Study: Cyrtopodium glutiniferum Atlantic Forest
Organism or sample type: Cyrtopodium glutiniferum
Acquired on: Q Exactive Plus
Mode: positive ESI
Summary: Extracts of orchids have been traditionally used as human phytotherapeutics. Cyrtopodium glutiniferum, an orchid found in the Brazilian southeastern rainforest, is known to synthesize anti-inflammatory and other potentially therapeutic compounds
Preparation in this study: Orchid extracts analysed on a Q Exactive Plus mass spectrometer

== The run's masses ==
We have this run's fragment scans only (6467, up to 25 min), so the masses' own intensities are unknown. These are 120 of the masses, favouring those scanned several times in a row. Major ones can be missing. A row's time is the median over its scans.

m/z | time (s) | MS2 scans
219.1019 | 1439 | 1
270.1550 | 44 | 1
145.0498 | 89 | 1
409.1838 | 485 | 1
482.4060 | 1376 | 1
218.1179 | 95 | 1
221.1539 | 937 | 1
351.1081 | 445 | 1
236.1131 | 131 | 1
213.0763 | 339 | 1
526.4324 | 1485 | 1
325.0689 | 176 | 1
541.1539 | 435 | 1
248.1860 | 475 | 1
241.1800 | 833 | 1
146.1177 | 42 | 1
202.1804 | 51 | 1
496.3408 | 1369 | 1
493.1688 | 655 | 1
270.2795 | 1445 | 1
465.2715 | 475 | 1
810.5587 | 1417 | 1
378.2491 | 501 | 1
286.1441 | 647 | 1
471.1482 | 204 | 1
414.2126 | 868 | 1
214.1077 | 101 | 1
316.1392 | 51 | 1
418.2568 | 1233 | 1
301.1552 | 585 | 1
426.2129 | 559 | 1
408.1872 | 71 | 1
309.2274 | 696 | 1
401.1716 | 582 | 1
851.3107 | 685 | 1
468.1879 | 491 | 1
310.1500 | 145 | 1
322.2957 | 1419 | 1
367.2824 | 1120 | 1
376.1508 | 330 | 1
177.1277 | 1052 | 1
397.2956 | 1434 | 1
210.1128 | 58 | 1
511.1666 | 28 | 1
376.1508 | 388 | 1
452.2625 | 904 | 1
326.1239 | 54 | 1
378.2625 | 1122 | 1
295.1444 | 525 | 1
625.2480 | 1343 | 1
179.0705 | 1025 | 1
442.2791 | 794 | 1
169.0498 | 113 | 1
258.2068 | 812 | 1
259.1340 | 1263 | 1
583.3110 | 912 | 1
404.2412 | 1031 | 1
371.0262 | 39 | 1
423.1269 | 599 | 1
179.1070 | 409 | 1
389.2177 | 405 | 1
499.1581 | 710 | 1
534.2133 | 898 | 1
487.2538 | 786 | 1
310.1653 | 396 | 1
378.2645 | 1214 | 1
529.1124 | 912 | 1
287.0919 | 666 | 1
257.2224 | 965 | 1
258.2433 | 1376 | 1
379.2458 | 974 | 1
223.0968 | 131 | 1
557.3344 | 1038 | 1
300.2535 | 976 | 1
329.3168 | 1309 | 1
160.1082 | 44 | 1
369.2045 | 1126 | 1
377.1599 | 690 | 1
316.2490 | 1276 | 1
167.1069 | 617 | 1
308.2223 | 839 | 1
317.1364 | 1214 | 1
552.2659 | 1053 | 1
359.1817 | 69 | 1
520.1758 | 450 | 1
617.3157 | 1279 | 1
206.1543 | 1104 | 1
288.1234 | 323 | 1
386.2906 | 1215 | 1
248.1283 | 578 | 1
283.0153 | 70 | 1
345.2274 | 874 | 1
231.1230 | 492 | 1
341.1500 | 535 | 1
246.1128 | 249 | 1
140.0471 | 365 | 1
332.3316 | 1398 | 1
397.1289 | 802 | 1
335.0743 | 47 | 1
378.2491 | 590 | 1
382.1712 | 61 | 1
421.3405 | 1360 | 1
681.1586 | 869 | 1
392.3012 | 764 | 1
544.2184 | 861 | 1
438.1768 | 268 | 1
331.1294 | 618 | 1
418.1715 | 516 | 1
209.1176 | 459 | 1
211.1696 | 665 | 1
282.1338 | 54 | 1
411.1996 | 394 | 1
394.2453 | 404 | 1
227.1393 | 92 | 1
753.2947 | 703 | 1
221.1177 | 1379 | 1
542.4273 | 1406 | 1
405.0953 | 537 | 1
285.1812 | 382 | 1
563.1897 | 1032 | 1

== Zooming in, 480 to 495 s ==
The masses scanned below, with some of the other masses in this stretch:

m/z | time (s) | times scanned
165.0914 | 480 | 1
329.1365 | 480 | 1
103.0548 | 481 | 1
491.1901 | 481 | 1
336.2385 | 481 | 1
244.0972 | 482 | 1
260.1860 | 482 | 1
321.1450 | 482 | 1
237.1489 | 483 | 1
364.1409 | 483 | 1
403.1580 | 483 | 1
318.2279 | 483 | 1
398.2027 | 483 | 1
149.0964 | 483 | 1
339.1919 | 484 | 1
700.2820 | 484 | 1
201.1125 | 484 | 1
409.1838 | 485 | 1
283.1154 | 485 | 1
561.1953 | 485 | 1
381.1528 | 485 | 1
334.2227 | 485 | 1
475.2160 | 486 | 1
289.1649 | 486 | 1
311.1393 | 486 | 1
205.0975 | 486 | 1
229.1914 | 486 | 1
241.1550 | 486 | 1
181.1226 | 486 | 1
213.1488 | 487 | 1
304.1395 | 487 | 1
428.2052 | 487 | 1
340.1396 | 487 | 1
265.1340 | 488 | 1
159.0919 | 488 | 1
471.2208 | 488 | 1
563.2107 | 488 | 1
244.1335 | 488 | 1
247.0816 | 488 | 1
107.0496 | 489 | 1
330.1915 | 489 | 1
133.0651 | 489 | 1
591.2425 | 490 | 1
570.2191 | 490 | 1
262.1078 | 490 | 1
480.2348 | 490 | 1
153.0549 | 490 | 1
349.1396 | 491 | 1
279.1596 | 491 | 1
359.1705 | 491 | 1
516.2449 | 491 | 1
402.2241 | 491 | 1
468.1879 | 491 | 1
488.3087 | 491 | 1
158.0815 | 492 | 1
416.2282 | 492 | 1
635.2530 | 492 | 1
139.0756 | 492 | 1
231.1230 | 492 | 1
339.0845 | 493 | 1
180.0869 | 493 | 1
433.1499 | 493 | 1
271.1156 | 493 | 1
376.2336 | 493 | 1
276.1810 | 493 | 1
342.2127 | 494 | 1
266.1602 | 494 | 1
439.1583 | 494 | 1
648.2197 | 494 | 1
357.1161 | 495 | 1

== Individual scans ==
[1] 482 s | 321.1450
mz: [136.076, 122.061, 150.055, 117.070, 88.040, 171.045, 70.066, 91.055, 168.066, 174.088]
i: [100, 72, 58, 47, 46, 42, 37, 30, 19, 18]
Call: Composition C16H21N2O5+; not identified further. Estimated probability 0.93.
Peaks: 70.066 C4H8N+; 88.040 C3H6NO2+; 91.055 C7H7+; 117.070 C9H9+; 122.061 C7H8NO+; 136.076 C8H10NO+; 150.055 C8H8NO2+; 168.066 C8H10NO3+; 171.045 C11H7O2+
Candidates for C16H17NO5 [M+NH4]+, with the chance of each: O=C(O)C(Cc1ccc(O)c(O)c1)NCc1ccccc1O 0.15; other 0.85

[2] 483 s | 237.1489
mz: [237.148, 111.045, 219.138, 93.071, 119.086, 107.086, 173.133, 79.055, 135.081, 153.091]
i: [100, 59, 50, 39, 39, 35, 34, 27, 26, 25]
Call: Composition C14H21O3+; not identified further. Estimated probability 1.00.
Peaks: 79.055 C6H7+; 93.071 C7H9+; 107.086 C8H11+; 111.045 C6H7O2+; 119.086 C9H11+; 135.081 C9H11O+; 153.091 C9H13O2+; 173.133 C13H17+; 219.138 C14H19O2+; 237.148 precursor

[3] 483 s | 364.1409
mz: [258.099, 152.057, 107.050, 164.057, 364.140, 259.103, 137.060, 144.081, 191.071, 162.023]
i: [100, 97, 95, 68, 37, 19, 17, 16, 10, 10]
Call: Fragments with one fitting formula: 164.057 C6H6N5O+, 107.050 C7H7O+. Ranked ion formulas (unconfirmed): C19H18N5O3+ 0.47.

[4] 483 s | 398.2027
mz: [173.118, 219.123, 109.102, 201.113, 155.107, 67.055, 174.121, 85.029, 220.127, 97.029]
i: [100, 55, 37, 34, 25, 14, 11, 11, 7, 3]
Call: Likely formula C16H28O10 ([M+NH4]+, ion C16H32NO10+). Estimated probability 0.99.
Peaks: 67.055 C5H7+; 85.029 C4H5O2+; 109.102 C8H13+; 155.107 C9H15O2+; 173.118 C9H17O3+; 201.113 C10H17O4+; 219.123 C10H19O5+

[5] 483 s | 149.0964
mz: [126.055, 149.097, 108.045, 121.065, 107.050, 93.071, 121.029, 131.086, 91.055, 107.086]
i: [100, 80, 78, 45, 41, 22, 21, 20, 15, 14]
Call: Composition C10H13O+; not identified further.

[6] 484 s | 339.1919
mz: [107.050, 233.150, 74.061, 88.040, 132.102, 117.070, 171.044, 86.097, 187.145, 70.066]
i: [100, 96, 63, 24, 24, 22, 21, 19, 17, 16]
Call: Likely formula C17H26N2O5 ([M+H]+, ion C17H27N2O5+). Estimated probability 0.92.
Peaks: 70.066 C4H8N+; 74.061 C3H8NO+; 86.097 C5H12N+; 88.040 C3H6NO2+; 107.050 C7H7O+; 117.070 C9H9+; 132.102 C6H14NO2+; 171.044 C11H7O2+; 187.145 C9H19N2O2+; 233.150 C10H21N2O4+

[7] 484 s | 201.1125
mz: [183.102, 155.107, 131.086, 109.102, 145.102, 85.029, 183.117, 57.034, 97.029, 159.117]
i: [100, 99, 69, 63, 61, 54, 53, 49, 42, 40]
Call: Composition C10H17O4+; not identified further. Estimated probability 0.99.
Peaks: 57.034 C3H5O+; 85.029 C4H5O2+; 97.029 C5H5O2+; 109.102 C8H13+; 155.107 C9H15O2+; 183.102 C10H15O3+

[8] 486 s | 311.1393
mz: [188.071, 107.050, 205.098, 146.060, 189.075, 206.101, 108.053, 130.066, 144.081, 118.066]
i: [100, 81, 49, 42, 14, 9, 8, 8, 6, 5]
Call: C18H18N2O3, [M+H]+, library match (level 2). SMILES O=C(O)C(Cc1c[nH]c2ccccc12)NCc1ccccc1O No standard was run, so an isomer is possible.
Peaks: 107.050 C7H7O+ (*Cc1ccccc1O); 118.066 C8H8N+ (*c1c[nH]c2ccccc12); 130.066 C9H8N+ indolylmethyl (quinolinium); 144.081 C10H10N+; 146.060 C9H8NO+; 188.071 C11H10NO2+ (*C(Cc1c[nH]c2ccccc12)C(=O)O); 205.098 C11H13N2O2+ (*NC(Cc1c[nH]c2ccccc12)C(=O)O)

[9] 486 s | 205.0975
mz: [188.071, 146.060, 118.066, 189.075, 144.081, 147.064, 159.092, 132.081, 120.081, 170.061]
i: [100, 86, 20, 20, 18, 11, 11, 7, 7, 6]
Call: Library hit: Tryptophan; C11H12N2O2; [M+H]+; NC(Cc1c[nH]c2ccccc12)C(=O)O. Could also be O=C(O)CNCc1c[nH]c2ccccc12.
Peaks: 118.066 C8H8N+; 132.081 C9H10N+; 144.081 C10H10N+; 146.060 C9H8NO+; 159.092 C10H11N2+; 170.061 C11H8NO+; 188.071 C11H10NO2+

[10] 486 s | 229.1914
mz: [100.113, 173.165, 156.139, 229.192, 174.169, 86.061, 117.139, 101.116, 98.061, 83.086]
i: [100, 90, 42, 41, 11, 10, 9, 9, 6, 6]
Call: Likely N-[6-(propanoylamino)hexyl]propanamide, CCC(=O)NCCCCCCNC(=O)CC (C12H24N2O2, [M+H]+). Estimated probability 0.72.
Peaks: 83.086 C6H11+; 86.061 C4H8NO+ (*CNC(=O)CC); 98.061 C5H8NO+; 100.113 C6H14N+; 117.139 C6H17N2+; 156.139 C9H18NO+ (*CCCCCCNC(=O)CC); 173.165 C9H21N2O+ (*NCCCCCCNC(=O)CC); 229.192 precursor
Candidates for C12H24N2O2 [M+H]+, with the chance of each: N-[6-(propanoylamino)hexyl]propanamide, CCC(=O)NCCCCCCNC(=O)CC 0.72; other 0.28

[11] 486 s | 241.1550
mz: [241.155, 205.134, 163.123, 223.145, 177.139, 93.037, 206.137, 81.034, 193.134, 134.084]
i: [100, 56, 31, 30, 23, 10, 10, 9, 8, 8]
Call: Likely formula C12H20N2O3 ([M+H]+, ion C12H21N2O3+). Estimated probability 1.00.
Peaks: 81.034 C5H5O+; 134.084 C8H10N2+•; 163.123 C10H15N2+; 177.139 C11H17N2+; 193.134 C11H17N2O+; 205.134 C12H17N2O+; 223.145 C12H19N2O2+; 241.155 precursor
Candidates for C12H20N2O3 [M+H]+, with the chance of each: 4-(5-butylpyrazin-2-yl)butane-1,2,3-triol, CCCCc1cnc(CC(O)C(O)CO)cn1 0.21; 4-(6-butylpyrazin-2-yl)butane-1,2,3-triol, CCCCc1cncc(CC(O)C(O)CO)n1 0.11; other 0.68

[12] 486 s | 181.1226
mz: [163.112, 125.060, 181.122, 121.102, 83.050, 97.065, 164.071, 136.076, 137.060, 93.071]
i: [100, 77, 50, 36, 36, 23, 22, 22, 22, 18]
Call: Composition C11H17O2+; not identified further. Estimated probability 1.00.
Peaks: 83.050 C5H7O+; 93.071 C7H9+; 97.065 C6H9O+; 121.102 C9H13+; 125.060 C7H9O2+; 137.060 C8H9O2+; 163.112 C11H15O+; 181.122 precursor

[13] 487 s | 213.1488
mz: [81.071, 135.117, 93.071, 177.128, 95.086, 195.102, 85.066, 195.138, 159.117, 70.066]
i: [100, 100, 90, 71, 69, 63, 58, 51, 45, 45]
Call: Mass differences fit H2O to 195.138, 2 H2O to 177.128, 3 H2O to 159.117. Fragments with one fitting formula: 135.117 C10H15+, 95.086 C7H11+, 93.071 C7H9+, 85.066 C5H9O+, 81.071 C6H9+.

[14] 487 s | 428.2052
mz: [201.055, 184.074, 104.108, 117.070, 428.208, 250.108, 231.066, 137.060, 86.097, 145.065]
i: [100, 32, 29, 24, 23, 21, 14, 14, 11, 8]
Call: Fragments with one fitting formula: 145.065 C10H9O+, 117.070 C9H9+, 104.108 C5H14NO+, 86.097 C5H12N+. Often a marker: 104.108 (choline); isomers are possible.

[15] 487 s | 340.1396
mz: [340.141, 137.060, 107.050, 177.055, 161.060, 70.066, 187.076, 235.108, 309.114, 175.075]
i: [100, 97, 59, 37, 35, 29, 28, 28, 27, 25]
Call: Ion formula probably C16H22NO7+. Estimated probability 0.65.
Peaks: 70.066 C4H8N+; 107.050 C7H7O+; 137.060 C8H9O2+; 161.060 C10H9O2+; 177.055 C10H9O3+; 187.076 C12H11O2+; 340.141 precursor

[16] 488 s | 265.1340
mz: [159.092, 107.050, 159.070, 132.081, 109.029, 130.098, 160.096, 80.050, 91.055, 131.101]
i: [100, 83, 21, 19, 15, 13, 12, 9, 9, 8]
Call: Ion formula probably C17H17N2O+. Estimated probability 0.77.
Peaks: 80.050 C5H6N+; 91.055 C7H7+; 107.050 C7H7O+; 132.081 C9H10N+; 159.092 C10H11N2+

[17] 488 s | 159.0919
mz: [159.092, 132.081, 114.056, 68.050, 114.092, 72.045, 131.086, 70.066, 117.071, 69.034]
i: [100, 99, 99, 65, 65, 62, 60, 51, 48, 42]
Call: Ion formula probably C10H11N2+. Much of the strong signal is not assigned to this ion.

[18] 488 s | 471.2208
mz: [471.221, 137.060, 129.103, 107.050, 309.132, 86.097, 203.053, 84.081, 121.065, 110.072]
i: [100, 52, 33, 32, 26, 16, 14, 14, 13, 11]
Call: Fragments with one fitting formula: 129.103 C6H13N2O+, 121.065 C8H9O+, 110.072 C5H8N3+, 107.050 C7H7O+, 86.097 C5H12N+, 84.081 C5H10N+. Often a marker: 110.072 (histidine immonium), 84.081 (lysine or pipecolate immonium); isomers are possible. Ranked ion formulas (unconfirmed): C19H31N6O8+ 0.25.

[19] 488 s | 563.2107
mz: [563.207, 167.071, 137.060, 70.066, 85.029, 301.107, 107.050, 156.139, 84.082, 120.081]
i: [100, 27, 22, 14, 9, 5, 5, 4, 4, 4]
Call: Fragments with one fitting formula: 156.139 C9H18NO+, 137.060 C8H9O2+, 120.081 C8H10N+, 107.050 C7H7O+, 85.029 C4H5O2+, 84.082 C5H10N+, 70.066 C4H8N+. Often a marker: 120.081 (phenylalanine immonium), 84.082 (lysine or pipecolate immonium), 70.066 (proline immonium); isomers are possible.

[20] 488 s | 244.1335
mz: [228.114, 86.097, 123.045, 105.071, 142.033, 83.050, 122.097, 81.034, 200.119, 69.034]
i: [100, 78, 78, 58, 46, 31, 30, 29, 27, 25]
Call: Ion formula probably C15H18NO2+. This ion alone may not settle the call. Estimated probability 0.72.
Peaks: 69.034 C4H5O+; 81.034 C5H5O+; 83.050 C5H7O+; 86.097 C5H12N+; 105.071 C8H9+; 122.097 C8H12N+; 123.045 C7H7O2+

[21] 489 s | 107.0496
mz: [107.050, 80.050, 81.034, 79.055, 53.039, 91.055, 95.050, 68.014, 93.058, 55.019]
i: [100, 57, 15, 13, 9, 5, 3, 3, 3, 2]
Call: Composition C7H7O+; not identified further. May be an in-source fragment.

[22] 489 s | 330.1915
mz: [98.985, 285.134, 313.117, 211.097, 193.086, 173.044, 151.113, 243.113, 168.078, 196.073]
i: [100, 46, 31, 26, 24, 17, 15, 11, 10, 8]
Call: Ion formula probably C16H28NO6+. Much of the strong signal is not assigned to this ion.

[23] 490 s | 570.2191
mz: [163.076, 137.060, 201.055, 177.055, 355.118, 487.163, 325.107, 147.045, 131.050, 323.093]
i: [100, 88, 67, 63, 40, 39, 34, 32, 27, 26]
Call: Composition C26H36NO13+; not identified further. Estimated probability 1.00.
Peaks: 131.050 C9H7O+; 137.060 C8H9O2+; 147.045 C9H7O2+; 163.076 C10H11O2+; 177.055 C10H9O3+; 201.055 C12H9O3+; 487.163 C25H27O10+

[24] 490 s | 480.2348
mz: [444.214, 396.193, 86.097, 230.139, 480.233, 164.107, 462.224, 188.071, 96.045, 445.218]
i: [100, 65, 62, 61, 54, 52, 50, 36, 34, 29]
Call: Mass differences fit 2 H2O to 444.214. Fragments with one fitting formula: 164.107 C10H14NO+, 96.045 C5H6NO+, 86.097 C5H12N+. Often a marker: 86.097 (leucine or isoleucine immonium); isomers are possible.

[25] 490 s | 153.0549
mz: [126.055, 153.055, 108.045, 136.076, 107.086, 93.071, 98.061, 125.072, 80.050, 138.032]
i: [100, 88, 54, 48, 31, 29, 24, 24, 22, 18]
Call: Likely formula C8H8O3 ([M+H]+, ion C8H9O3+). Much of the strong signal is not assigned to this ion.

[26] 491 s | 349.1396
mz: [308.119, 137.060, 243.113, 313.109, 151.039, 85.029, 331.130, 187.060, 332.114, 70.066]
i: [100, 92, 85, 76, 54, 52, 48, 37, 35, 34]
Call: Mass differences fit NH3 to 332.114, H2O to 331.130. Fragments with one fitting formula: 85.029 C4H5O2+.

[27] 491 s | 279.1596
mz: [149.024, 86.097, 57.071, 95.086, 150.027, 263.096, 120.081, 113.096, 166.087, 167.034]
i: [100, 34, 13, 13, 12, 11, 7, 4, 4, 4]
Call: Fragments with one fitting formula: 120.081 C8H10N+, 95.086 C7H11+, 86.097 C5H12N+. Often a marker: 86.097 (leucine or isoleucine immonium); isomers are possible.

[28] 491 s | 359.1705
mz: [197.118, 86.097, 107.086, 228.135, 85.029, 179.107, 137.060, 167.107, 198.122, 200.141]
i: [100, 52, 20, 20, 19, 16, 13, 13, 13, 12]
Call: Mass differences fit C6H10O5 to 197.118, C6H12O6 to 179.107. Fragments with one fitting formula: 107.086 C8H11+, 86.097 C5H12N+, 85.029 C4H5O2+. Often a marker: 86.097 (leucine or isoleucine immonium); isomers are possible.

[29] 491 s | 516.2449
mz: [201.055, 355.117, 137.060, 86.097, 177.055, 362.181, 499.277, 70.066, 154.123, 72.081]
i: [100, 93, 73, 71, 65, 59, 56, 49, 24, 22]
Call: Fragments with one fitting formula: 154.123 C9H16NO+, 86.097 C5H12N+, 72.081 C4H10N+, 70.066 C4H8N+. Often a marker: 86.097 (leucine or isoleucine immonium), 70.066 (proline immonium); isomers are possible.

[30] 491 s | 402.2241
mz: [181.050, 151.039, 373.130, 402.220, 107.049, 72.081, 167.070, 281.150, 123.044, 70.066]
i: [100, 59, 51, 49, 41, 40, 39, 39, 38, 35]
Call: Fragments with one fitting formula: 123.044 C7H7O2+, 107.049 C7H7O+, 72.081 C4H10N+, 70.066 C4H8N+. Often a marker: 70.066 (proline immonium); isomers are possible.

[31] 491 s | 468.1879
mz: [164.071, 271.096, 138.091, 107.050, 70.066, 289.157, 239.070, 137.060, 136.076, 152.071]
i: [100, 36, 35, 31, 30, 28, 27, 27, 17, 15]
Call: Ion formula probably C22H30NO10+. Estimated probability 0.59.
Peaks: 107.050 C7H7O+; 137.060 C8H9O2+; 152.071 C8H10NO2+; 164.071 C9H10NO2+; 239.070 C15H11O3+

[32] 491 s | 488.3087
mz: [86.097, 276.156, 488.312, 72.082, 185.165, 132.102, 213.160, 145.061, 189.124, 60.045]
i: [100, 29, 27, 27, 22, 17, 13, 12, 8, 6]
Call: Likely formula C22H41N5O7 ([M+H]+, ion C22H42N5O7+). Estimated probability 0.96.
Peaks: 60.045 C2H6NO+; 72.082 C4H10N+; 86.097 C5H12N+; 132.102 C6H14NO2+; 145.061 C5H9N2O3+; 185.165 C10H21N2O+; 189.124 C8H17N2O3+; 213.160 C11H21N2O2+; 276.156 C11H22N3O5+; 488.312 precursor

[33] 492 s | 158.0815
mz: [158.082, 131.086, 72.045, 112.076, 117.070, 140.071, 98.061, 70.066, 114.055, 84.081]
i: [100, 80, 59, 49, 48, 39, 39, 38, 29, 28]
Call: Likely formula C7H11NO3 ([M+H]+, ion C7H12NO3+). Estimated probability 0.74.
Peaks: 70.066 C4H8N+; 72.045 C3H6NO+; 84.081 C5H10N+; 98.061 C5H8NO+; 112.076 C6H10NO+; 114.055 C5H8NO2+; 140.071 C7H10NO2+; 158.082 precursor

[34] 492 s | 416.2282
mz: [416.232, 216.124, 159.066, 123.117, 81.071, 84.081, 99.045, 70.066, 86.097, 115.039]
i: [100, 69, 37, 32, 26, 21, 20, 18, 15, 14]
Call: Likely formula C20H33NO8 ([M+H]+, ion C20H34NO8+). Estimated probability 0.93.
Peaks: 70.066 C4H8N+; 81.071 C6H9+; 84.081 C5H10N+; 86.097 C5H12N+; 99.045 C5H7O2+; 115.039 C5H7O3+; 123.117 C9H15+; 159.066 C7H11O4+; 216.124 C10H18NO4+; 416.232 precursor
Candidates for C20H33NO8 [M+H]+, with the chance of each: COC(=O)CCC(=O)OCCN1C(C)(C)CC(OC(=O)CCC(=O)O)CC1(C)C (in silico) 0.18; other 0.82

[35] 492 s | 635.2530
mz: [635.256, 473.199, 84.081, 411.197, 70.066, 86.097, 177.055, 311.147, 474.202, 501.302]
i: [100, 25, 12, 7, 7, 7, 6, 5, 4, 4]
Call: Mass differences fit C12H20O10 to 311.147. Fragments with one fitting formula: 86.097 C5H12N+, 84.081 C5H10N+, 70.066 C4H8N+. Often a marker: 86.097 (leucine or isoleucine immonium), 84.081 (lysine or pipecolate immonium), 70.066 (proline immonium); isomers are possible.

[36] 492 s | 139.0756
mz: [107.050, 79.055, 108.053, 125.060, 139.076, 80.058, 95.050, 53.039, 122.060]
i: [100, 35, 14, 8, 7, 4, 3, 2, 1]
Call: Likely formula C8H10O2 ([M+H]+, ion C8H11O2+). Estimated probability 1.00.
Peaks: 79.055 C6H7+; 107.050 C7H7O+; 125.060 C7H9O2+; 139.076 precursor
Candidates for C8H10O2 [M+H]+, with the chance of each: Creosol, COc1cc(C)ccc1O 0.40; 2-Methoxy-5-methylphenol, COc1ccc(C)cc1O 0.09; 2-methoxy-6-methylphenol, COc1cccc(C)c1O 0.04; 6-methoxy-5-methylcyclohexa-2,4-dien-1-one, COC1C(=O)C=CC=C1C 0.04; other 0.43

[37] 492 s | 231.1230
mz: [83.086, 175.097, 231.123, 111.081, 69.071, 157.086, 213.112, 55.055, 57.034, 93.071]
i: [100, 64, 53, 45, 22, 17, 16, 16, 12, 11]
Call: Likely formula C11H18O5 ([M+H]+, ion C11H19O5+). Estimated probability 0.84.
Peaks: 55.055 C4H7+; 57.034 C3H5O+; 69.071 C5H9+; 83.086 C6H11+; 93.071 C7H9+; 111.081 C7H11O+; 157.086 C8H13O3+; 175.097 C8H15O4+; 213.112 C11H17O4+; 231.123 precursor
Candidates for C11H18O5 [M+H]+, with the chance of each: 8-(oxiran-2-ylmethoxy)-8-oxooctanoic acid, O=C(O)CCCCCCC(=O)OCC1CO1 0.29; other 0.71

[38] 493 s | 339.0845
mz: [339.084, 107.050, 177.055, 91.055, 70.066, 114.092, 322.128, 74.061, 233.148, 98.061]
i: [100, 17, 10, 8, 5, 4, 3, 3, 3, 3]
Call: Fragments with one fitting formula: 114.092 C6H12NO+, 107.050 C7H7O+, 98.061 C5H8NO+, 91.055 C7H7+, 74.061 C3H8NO+, 70.066 C4H8N+. Often a marker: 91.055 (benzyl or tropylium), 70.066 (proline immonium); isomers are possible.

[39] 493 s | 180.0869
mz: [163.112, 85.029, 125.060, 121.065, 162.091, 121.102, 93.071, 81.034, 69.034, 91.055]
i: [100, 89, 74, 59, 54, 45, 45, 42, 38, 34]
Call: Ion formula probably C6H14NO5+. Much of the strong signal is not assigned to this ion.

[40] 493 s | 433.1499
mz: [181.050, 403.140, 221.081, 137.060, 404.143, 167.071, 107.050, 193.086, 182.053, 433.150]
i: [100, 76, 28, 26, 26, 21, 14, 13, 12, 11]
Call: Likely formula C22H24O9 ([M+H]+, ion C22H25O9+). Estimated probability 0.85.
Peaks: 107.050 C7H7O+; 137.060 C8H9O2+; 167.071 C9H11O3+; 181.050 C9H9O4+; 193.086 C11H13O3+; 221.081 C12H13O4+; 403.140 C21H23O8+; 433.150 precursor
Candidates for C22H24O9 [M+H]+, with the chance of each: C=C(C(=O)c1cc(OC)c(O)c(OC)c1)C(CO)C(=O)c1cc(OC)c(O)c(OC)c1 0.18; COc1cc(C2OC(=O)C3C(c4cc(OC)c(O)c(OC)c4)OCC23)cc(OC)c1O (in silico) 0.09; other 0.73

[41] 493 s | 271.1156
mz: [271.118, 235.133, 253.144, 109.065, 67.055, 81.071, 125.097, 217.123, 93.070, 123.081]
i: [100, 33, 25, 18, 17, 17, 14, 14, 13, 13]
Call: Fragments with one fitting formula: 125.097 C8H13O+, 109.065 C7H9O+, 93.070 C7H9+, 81.071 C6H9+.

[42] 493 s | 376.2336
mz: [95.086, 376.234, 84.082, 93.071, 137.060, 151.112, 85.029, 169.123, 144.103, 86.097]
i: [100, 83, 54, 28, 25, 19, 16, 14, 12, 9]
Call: Ion formula probably C18H34NO7+. Estimated probability 0.65.
Peaks: 84.082 C5H10N+; 85.029 C4H5O2+; 86.097 C5H12N+; 93.071 C7H9+; 95.086 C7H11+; 137.060 C8H9O2+; 144.103 C7H14NO2+; 151.112 C10H15O+; 169.123 C10H17O2+; 376.234 precursor

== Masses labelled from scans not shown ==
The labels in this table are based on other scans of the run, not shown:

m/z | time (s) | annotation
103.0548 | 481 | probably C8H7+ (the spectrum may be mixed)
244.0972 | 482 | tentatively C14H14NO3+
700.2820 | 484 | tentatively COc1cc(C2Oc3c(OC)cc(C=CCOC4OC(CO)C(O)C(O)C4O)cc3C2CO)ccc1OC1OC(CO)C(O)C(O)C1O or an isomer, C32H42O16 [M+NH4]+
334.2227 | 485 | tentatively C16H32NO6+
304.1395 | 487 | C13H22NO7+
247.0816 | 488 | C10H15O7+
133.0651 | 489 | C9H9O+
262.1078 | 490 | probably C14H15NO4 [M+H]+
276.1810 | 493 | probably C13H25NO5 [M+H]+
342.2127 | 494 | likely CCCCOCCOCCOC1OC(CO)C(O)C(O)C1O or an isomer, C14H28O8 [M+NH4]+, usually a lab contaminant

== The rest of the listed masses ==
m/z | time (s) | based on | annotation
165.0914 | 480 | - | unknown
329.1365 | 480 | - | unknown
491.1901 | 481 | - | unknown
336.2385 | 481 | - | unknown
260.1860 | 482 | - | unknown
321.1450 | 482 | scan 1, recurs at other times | C16H21N2O5+ (perhaps background, or a peak's tail)
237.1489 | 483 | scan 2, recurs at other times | C14H21O3+ (perhaps background, or a peak's tail)
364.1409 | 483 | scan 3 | unknown
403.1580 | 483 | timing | probably [M+Na]+ of the molecule that gives 398.2027 (C16H28O10)
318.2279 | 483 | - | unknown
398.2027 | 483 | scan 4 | probably C16H28O10 [M+NH4]+
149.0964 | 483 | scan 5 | probably C10H13O+
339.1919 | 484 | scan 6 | probably C17H26N2O5 [M+H]+
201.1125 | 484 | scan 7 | C10H17O4+
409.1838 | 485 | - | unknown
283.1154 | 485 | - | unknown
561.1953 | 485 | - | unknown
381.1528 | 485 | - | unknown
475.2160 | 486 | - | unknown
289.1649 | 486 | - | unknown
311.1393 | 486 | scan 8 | putatively O=C(O)C(Cc1c[nH]c2ccccc12)NCc1ccccc1O, C18H18N2O3 [M+H]+
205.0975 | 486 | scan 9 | putatively Tryptophan or an isomer, C11H12N2O2 [M+H]+
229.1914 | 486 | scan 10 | likely N-[6-(propanoylamino)hexyl]propanamide, C12H24N2O2 [M+H]+
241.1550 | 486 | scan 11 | probably C12H20N2O3 [M+H]+
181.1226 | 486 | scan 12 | C11H17O2+
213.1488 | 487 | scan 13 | unknown
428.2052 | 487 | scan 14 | unknown
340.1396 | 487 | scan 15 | tentatively C16H22NO7+
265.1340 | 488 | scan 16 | tentatively C17H17N2O+
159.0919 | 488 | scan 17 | tentatively C10H11N2+ (the spectrum may be mixed)
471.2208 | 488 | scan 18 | unknown
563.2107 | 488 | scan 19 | unknown
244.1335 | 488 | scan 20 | tentatively C15H18NO2+
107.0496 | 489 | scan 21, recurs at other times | probably C7H7O+ (perhaps background, or a peak's tail)
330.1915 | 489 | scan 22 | tentatively C16H28NO6+ (the spectrum may be mixed)
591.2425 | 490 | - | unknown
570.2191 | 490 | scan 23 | C26H36NO13+
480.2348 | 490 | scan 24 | unknown
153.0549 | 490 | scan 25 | probably C8H8O3 [M+H]+ (the spectrum may be mixed)
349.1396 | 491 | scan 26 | unknown
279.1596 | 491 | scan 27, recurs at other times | unknown (perhaps background, or a peak's tail)
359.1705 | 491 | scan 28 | unknown
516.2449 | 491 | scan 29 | unknown
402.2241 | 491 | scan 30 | unknown
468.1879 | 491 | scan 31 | tentatively C22H30NO10+
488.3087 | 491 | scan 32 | probably C22H41N5O7 [M+H]+
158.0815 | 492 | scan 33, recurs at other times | probably C7H11NO3 [M+H]+ (perhaps background, or a peak's tail)
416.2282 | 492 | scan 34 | probably C20H33NO8 [M+H]+
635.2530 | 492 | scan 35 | unknown
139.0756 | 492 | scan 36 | probably C8H10O2 [M+H]+
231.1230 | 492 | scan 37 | probably C11H18O5 [M+H]+
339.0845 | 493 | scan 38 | unknown
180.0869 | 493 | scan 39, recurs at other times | tentatively C6H14NO5+ (the spectrum may be mixed) (perhaps background, or a peak's tail)
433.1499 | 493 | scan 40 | probably C22H24O9 [M+H]+
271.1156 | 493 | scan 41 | unknown
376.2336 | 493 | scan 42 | tentatively C18H34NO7+
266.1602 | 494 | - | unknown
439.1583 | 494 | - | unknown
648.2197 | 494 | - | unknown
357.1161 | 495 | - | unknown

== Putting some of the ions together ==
- At 483 s, 2 masses probably come from one molecule, C16H28O10: 398.2027 [M+NH4]+ and 403.1580 [M+Na]+.